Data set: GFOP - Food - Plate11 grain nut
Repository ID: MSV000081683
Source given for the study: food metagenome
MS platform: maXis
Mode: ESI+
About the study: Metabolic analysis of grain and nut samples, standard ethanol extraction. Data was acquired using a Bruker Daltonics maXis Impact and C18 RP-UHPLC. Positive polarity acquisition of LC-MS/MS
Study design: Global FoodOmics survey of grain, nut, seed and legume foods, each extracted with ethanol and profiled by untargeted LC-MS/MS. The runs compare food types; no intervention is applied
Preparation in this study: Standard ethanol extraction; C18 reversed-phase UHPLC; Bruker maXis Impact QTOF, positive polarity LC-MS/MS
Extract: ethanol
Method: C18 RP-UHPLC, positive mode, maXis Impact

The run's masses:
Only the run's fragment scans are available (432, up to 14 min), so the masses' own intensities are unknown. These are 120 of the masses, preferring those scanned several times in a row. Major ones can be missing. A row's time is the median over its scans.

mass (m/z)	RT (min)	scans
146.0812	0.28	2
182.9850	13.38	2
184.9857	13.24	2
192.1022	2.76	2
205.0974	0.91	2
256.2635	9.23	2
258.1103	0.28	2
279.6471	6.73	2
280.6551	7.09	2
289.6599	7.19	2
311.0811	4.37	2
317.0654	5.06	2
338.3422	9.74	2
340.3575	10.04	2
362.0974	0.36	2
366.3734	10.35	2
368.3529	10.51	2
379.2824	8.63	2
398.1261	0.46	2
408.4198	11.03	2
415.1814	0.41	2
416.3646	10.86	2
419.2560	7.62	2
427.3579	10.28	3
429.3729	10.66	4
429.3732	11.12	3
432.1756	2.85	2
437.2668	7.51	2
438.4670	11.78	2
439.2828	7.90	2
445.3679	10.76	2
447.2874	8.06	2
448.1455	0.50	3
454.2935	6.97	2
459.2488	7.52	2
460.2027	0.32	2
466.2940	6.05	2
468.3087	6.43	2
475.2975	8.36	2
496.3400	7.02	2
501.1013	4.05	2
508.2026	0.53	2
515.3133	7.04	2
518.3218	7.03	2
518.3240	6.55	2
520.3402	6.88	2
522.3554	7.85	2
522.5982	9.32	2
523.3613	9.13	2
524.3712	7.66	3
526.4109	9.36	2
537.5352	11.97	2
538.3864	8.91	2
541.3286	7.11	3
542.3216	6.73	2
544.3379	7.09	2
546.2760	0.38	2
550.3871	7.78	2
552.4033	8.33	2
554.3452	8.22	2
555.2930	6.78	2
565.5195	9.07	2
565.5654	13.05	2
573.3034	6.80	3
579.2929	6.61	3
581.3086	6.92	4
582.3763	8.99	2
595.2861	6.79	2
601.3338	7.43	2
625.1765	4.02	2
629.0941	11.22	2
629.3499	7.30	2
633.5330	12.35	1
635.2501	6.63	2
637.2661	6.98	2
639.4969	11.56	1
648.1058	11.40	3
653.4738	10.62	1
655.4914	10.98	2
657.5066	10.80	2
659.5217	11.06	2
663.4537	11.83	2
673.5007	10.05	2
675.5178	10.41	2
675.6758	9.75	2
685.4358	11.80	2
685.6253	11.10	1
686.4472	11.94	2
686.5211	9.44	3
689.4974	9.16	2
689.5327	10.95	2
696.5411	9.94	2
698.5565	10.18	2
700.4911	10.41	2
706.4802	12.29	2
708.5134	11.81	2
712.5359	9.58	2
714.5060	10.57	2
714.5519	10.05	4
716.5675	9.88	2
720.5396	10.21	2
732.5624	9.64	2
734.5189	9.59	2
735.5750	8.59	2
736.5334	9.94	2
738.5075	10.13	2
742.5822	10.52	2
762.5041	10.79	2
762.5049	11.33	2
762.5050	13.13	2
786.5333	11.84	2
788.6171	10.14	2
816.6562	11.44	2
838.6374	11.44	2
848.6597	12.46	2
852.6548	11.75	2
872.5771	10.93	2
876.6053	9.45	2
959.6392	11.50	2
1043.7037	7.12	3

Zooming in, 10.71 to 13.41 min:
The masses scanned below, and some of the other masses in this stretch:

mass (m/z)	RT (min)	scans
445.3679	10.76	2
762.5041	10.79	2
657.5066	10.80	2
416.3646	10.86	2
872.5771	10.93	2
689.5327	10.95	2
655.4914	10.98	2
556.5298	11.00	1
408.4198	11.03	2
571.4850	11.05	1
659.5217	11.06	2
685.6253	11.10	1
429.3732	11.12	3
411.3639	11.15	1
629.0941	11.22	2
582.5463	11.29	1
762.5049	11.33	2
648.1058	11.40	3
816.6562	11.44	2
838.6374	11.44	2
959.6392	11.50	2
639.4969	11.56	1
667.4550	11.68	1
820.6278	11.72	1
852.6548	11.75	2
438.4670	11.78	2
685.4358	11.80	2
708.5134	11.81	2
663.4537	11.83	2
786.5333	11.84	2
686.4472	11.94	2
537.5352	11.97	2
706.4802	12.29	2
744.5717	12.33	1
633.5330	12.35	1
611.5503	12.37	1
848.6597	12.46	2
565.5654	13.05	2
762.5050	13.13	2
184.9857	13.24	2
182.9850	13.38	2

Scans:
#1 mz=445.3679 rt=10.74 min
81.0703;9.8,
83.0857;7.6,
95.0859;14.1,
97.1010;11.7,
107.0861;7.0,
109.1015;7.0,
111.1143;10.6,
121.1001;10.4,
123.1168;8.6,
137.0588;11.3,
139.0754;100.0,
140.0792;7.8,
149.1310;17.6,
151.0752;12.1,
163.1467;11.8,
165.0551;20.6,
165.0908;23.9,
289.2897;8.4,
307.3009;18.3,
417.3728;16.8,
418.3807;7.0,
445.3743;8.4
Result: The ion is C29H49O3+.
Peak assignments:
  81.0703 = C6H9+
  83.0857 = C6H11+
  95.0859 = C7H11+
  97.1010 = C7H13+
  107.0861 = C8H11+
  109.1015 = C8H13+
  123.1168 = C9H15+
  137.0588 = C8H9O2+
  139.0754 = C8H11O2+
  151.0752 = C9H11O2+
  165.0551 = C9H9O3+
  165.0908 = C10H13O2+
  289.2897 = C21H37+
  417.3728 = C28H49O2+ (CO lost)
Ranked candidates for C29H48O3 [M+H]+:
  Cc1c(C)c2c(c(C=O)c1O)CCC(C)(CCCC(C)CCCC(C)CCCC(C)C)O2 0.08
  CC(=CCC1=C(C)C(=O)C2(C)OC2(C)C1=O)CCCC(C)CCCC(C)CCCC(C)C 0.04
  something else 0.88

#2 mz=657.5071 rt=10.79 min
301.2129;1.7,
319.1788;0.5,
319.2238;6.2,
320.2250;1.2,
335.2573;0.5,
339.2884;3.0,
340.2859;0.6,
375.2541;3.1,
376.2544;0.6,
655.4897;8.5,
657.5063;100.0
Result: The ion is C39H70NaO6+. Class: Glycerolipids.
Peak assignments:
  301.2129 = C18H30NaO2+
  319.2238 = C18H32NaO3+
  335.2573 = C21H35O3+
  339.2884 = C21H39O3+
  375.2541 = C23H35O4+
  657.5063 = C39H70NaO6+ (precursor)

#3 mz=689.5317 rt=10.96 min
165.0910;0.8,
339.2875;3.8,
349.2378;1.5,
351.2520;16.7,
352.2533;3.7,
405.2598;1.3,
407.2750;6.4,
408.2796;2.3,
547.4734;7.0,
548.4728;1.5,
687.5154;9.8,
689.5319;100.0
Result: Ion formula probably C40H74NaO7+.
Peak assignments:
  165.0910 = C10H13O2+
  339.2875 = C19H40NaO3+
  349.2378 = C21H33O4+
  351.2520 = C21H35O4+
  405.2598 = C22H38NaO5+
  547.4734 = C35H63O4+
  689.5319 = C40H74NaO7+ (precursor)

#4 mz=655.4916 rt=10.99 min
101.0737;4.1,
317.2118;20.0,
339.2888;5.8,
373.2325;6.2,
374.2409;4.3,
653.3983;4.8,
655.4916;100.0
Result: Ion formula probably C39H68NaO6+.
Peak assignments:
  317.2118 = C20H29O3+
  339.2888 = C21H39O3+
  655.4916 = C39H68NaO6+ (precursor)

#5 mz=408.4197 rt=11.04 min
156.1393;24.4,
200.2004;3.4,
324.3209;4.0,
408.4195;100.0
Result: Ion formula probably C27H54NO+. This scan alone may not settle the call.

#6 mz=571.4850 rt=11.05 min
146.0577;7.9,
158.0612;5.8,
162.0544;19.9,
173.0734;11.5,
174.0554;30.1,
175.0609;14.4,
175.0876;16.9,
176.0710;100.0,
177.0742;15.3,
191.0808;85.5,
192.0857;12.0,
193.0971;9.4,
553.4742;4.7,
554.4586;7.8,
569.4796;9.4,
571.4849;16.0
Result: Likely formula C36H62N2O3 ([M+H]+, ion C36H63N2O3+).
Peak assignments:
  162.0544 = C9H8NO2+
  174.0554 = C10H8NO2+
  176.0710 = C10H10NO2+
  191.0808 = C10H11N2O2+
  193.0971 = C10H13N2O2+
  553.4742 = C36H61N2O2+ (H2O lost)
Ranked candidates for C36H62N2O3 [M+H]+:
  CCCCCCCCCCCCCCCCCCCCCCCCCC(=O)NCCc1c[nH]c2ccc(O)c(O)c12 (in silico) 0.11
  CCCCCCCCCCCCCCCCCCCCCCCCCC(=O)NCCc1c[nH]c2cc(O)c(O)cc12 (in silico) 0.08
  CCCCCCCCCCCCCCCCCCCCCCCCCC(=O)NCCc1c[nH]c2c(O)cc(O)cc12 (in silico) 0.03
  something else 0.78

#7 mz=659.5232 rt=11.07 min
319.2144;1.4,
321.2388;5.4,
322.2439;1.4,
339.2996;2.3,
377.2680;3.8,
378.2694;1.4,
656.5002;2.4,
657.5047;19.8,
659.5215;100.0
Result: The ion is C39H72NaO6+.

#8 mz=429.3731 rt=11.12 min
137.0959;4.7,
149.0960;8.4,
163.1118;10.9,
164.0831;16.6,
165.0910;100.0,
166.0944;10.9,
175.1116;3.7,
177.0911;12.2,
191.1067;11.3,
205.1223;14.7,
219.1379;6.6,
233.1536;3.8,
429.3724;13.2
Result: The ion is C29H49O2+. Class: Prenol lipids.
Peak assignments:
  137.0959 = C9H13O+
  149.0960 = C10H13O+
  163.1118 = C11H15O+
  164.0831 = C10H12O2+•
  165.0910 = C10H13O2+
  177.0911 = C11H13O2+
  191.1067 = C12H15O2+
  205.1223 = C13H17O2+
  219.1379 = C14H19O2+
  429.3724 = C29H49O2+ (precursor)

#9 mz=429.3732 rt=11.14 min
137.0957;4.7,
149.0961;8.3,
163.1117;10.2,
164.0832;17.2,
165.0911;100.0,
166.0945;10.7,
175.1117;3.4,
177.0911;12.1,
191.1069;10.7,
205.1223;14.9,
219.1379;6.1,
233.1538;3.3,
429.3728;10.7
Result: Likely formula C29H48O2 ([M+H]+, ion C29H49O2+). Class: Prenol lipids.
Peak assignments:
  137.0957 = C9H13O+
  149.0961 = C10H13O+
  163.1117 = C11H15O+
  164.0832 = C10H12O2+•
  165.0911 = C10H13O2+
  177.0911 = C11H13O2+
  191.1069 = C12H15O2+
  205.1223 = C13H17O2+
  219.1379 = C14H19O2+
  429.3728 = C29H49O2+ (precursor)

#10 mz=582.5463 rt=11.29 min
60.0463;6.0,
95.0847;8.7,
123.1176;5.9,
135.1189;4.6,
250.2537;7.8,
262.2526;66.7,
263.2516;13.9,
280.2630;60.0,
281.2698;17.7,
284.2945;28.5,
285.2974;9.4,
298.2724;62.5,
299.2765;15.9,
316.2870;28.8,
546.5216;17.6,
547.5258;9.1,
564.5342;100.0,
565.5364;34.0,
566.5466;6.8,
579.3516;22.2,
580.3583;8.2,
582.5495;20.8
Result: Likely formula C36H71NO4 ([M+H]+, ion C36H72NO4+). Class: Sphingolipids.
Peak assignments:
  95.0847 = C7H11+
  123.1176 = C9H15+
  250.2537 = C17H32N+
  262.2526 = C18H32N+
  280.2630 = C18H34NO+
  284.2945 = C18H38NO+
  564.5342 = C36H70NO3+ (H2O lost)
  582.5495 = C36H72NO4+ (precursor)

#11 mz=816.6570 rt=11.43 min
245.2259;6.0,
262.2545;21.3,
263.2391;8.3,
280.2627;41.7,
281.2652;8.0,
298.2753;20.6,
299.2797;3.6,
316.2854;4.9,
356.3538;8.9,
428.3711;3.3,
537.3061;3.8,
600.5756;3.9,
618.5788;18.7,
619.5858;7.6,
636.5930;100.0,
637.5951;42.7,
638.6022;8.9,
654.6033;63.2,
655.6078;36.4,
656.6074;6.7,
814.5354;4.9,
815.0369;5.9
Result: A weak lead: HexCer 40:1;O4, C46H89NO10, [M+H]+.
Peak assignments:
  245.2259 = C18H29+
  280.2627 = C18H34NO+
  316.2854 = C18H38NO3+
  636.5930 = C40H78NO4+
  654.6033 = C40H80NO5+

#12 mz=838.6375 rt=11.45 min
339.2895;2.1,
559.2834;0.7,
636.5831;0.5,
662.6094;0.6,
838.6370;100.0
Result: Appears at about the same time as scan 11, and the two masses fit one molecule, C46H89NO10, as [M+H]+ there and [M+Na]+ here. A weak lead: HexCer 40:1;O4, C46H89NO10, [M+Na]+. Another ion of the same compound would help confirm this.
Peak assignments:
  339.2895 = C21H39O3+
  662.6094 = C42H80NO4+
  838.6370 = C46H89NNaO10+ (precursor)

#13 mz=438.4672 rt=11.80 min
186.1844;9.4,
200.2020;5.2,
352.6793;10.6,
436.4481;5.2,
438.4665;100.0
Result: Ion formula probably C29H60NO+. This scan alone may not settle the call.

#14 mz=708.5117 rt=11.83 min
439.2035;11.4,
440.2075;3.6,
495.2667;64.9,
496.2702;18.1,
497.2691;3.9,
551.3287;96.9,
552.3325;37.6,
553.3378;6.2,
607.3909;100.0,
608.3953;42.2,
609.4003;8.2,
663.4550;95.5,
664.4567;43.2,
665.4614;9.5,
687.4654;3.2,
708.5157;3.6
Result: Tentative formulas, best first: C44H71NO4P+, score 0.10.

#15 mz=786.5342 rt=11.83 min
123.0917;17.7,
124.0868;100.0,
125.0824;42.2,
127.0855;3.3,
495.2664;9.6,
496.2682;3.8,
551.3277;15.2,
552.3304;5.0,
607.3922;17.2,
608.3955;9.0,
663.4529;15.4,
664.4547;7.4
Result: Fragments with one fitting formula: 125.0824 C5H9N4+, 124.0868 C6H10N3+, 123.0917 C7H11N2+.

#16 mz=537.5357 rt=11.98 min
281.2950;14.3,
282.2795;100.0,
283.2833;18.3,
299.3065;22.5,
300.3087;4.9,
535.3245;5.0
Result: [M+H]+ of C34H68N2O2; a weak lead is N-[2-(hexadecanoylamino)ethyl]hexadecanamide, CCCCCCCCCCCCCCCC(=O)NCCNC(=O)CCCCCCCCCCCCCCC or something close to it. Class: Fatty Acyls.
Peak assignments:
  281.2950 = C18H37N2+
  282.2795 = C18H36NO+
  299.3065 = C18H39N2O+

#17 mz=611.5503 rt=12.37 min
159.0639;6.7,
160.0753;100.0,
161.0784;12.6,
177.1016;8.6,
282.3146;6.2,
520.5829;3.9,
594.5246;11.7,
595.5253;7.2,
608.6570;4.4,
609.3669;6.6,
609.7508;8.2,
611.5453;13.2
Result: Tentative formulas, best first: C40H71N2O2+, score 0.81. If C40H71N2O2+: fragment formulas: 594.5246 C40H68NO2+, 282.3146 C19H40N+, 177.1016 C10H13N2O+, 160.0753 C10H10NO+.

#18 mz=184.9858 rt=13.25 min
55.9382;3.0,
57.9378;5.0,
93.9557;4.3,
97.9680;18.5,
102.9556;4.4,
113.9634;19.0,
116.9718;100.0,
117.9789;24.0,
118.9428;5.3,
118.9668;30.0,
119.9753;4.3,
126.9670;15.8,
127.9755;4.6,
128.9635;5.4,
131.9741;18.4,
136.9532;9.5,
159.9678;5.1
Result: Likely inorganic or metal-containing ion.

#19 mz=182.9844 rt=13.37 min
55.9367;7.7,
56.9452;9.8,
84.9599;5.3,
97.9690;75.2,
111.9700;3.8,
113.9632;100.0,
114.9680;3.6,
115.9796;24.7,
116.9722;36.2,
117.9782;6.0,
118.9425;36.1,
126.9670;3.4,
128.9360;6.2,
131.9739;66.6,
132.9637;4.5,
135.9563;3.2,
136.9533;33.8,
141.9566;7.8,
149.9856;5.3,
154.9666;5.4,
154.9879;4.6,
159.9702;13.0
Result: Likely inorganic or metal-containing ion.

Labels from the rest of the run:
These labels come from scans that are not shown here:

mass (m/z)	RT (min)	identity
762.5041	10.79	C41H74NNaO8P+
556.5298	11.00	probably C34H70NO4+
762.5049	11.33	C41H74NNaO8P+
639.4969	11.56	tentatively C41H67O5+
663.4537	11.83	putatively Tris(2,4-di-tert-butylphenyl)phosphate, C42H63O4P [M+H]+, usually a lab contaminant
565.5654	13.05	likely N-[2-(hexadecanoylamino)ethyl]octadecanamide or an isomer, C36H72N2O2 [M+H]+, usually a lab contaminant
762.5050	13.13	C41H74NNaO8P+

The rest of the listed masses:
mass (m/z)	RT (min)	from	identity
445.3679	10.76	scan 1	C29H49O3+
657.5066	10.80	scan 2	C39H70NaO6+
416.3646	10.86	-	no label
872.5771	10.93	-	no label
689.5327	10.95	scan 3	tentatively C40H74NaO7+
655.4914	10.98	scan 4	tentatively C39H68NaO6+
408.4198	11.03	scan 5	tentatively C27H54NO+
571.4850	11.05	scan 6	probably C36H62N2O3 [M+H]+
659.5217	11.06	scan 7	probably C39H72NaO6+
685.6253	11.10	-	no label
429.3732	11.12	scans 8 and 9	probably C29H48O2 [M+H]+
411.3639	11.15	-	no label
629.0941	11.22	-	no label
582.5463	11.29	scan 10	probably C36H71NO4 [M+H]+
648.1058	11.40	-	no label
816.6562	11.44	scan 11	tentatively HexCer 40:1;O4, C46H89NO10 [M+H]+
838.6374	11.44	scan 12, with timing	probably [M+Na]+ of the molecule that gives 816.6562 (tentatively HexCer 40:1;O4)
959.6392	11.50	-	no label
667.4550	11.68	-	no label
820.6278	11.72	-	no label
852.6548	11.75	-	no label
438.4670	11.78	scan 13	tentatively C29H60NO+
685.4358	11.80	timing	probably [M+Na]+ of the molecule that gives 663.4537 (putatively Tris(2,4-di-tert-butylphenyl)phosphate), usually a lab contaminant
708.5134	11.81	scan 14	no label
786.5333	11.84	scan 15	no label
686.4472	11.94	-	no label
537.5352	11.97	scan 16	tentatively N-[2-(hexadecanoylamino)ethyl]hexadecanamide or an isomer, C34H68N2O2 [M+H]+, usually a lab contaminant
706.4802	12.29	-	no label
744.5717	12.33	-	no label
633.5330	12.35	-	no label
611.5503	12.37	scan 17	no label
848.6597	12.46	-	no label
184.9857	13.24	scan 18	probably an inorganic or metal-containing ion
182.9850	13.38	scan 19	probably an inorganic or metal-containing ion

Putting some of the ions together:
- At 11.44 min, 2 masses probably come from one molecule, tentatively HexCer 40:1;O4 (C46H89NO10): 816.6562 [M+H]+ and 838.6374 [M+Na]+.
- At 11.83 min, 2 masses probably come from one molecule, putatively Tris(2,4-di-tert-butylphenyl)phosphate (C42H63O4P), usually a lab contaminant: 663.4537 [M+H]+ and 685.4358 [M+Na]+.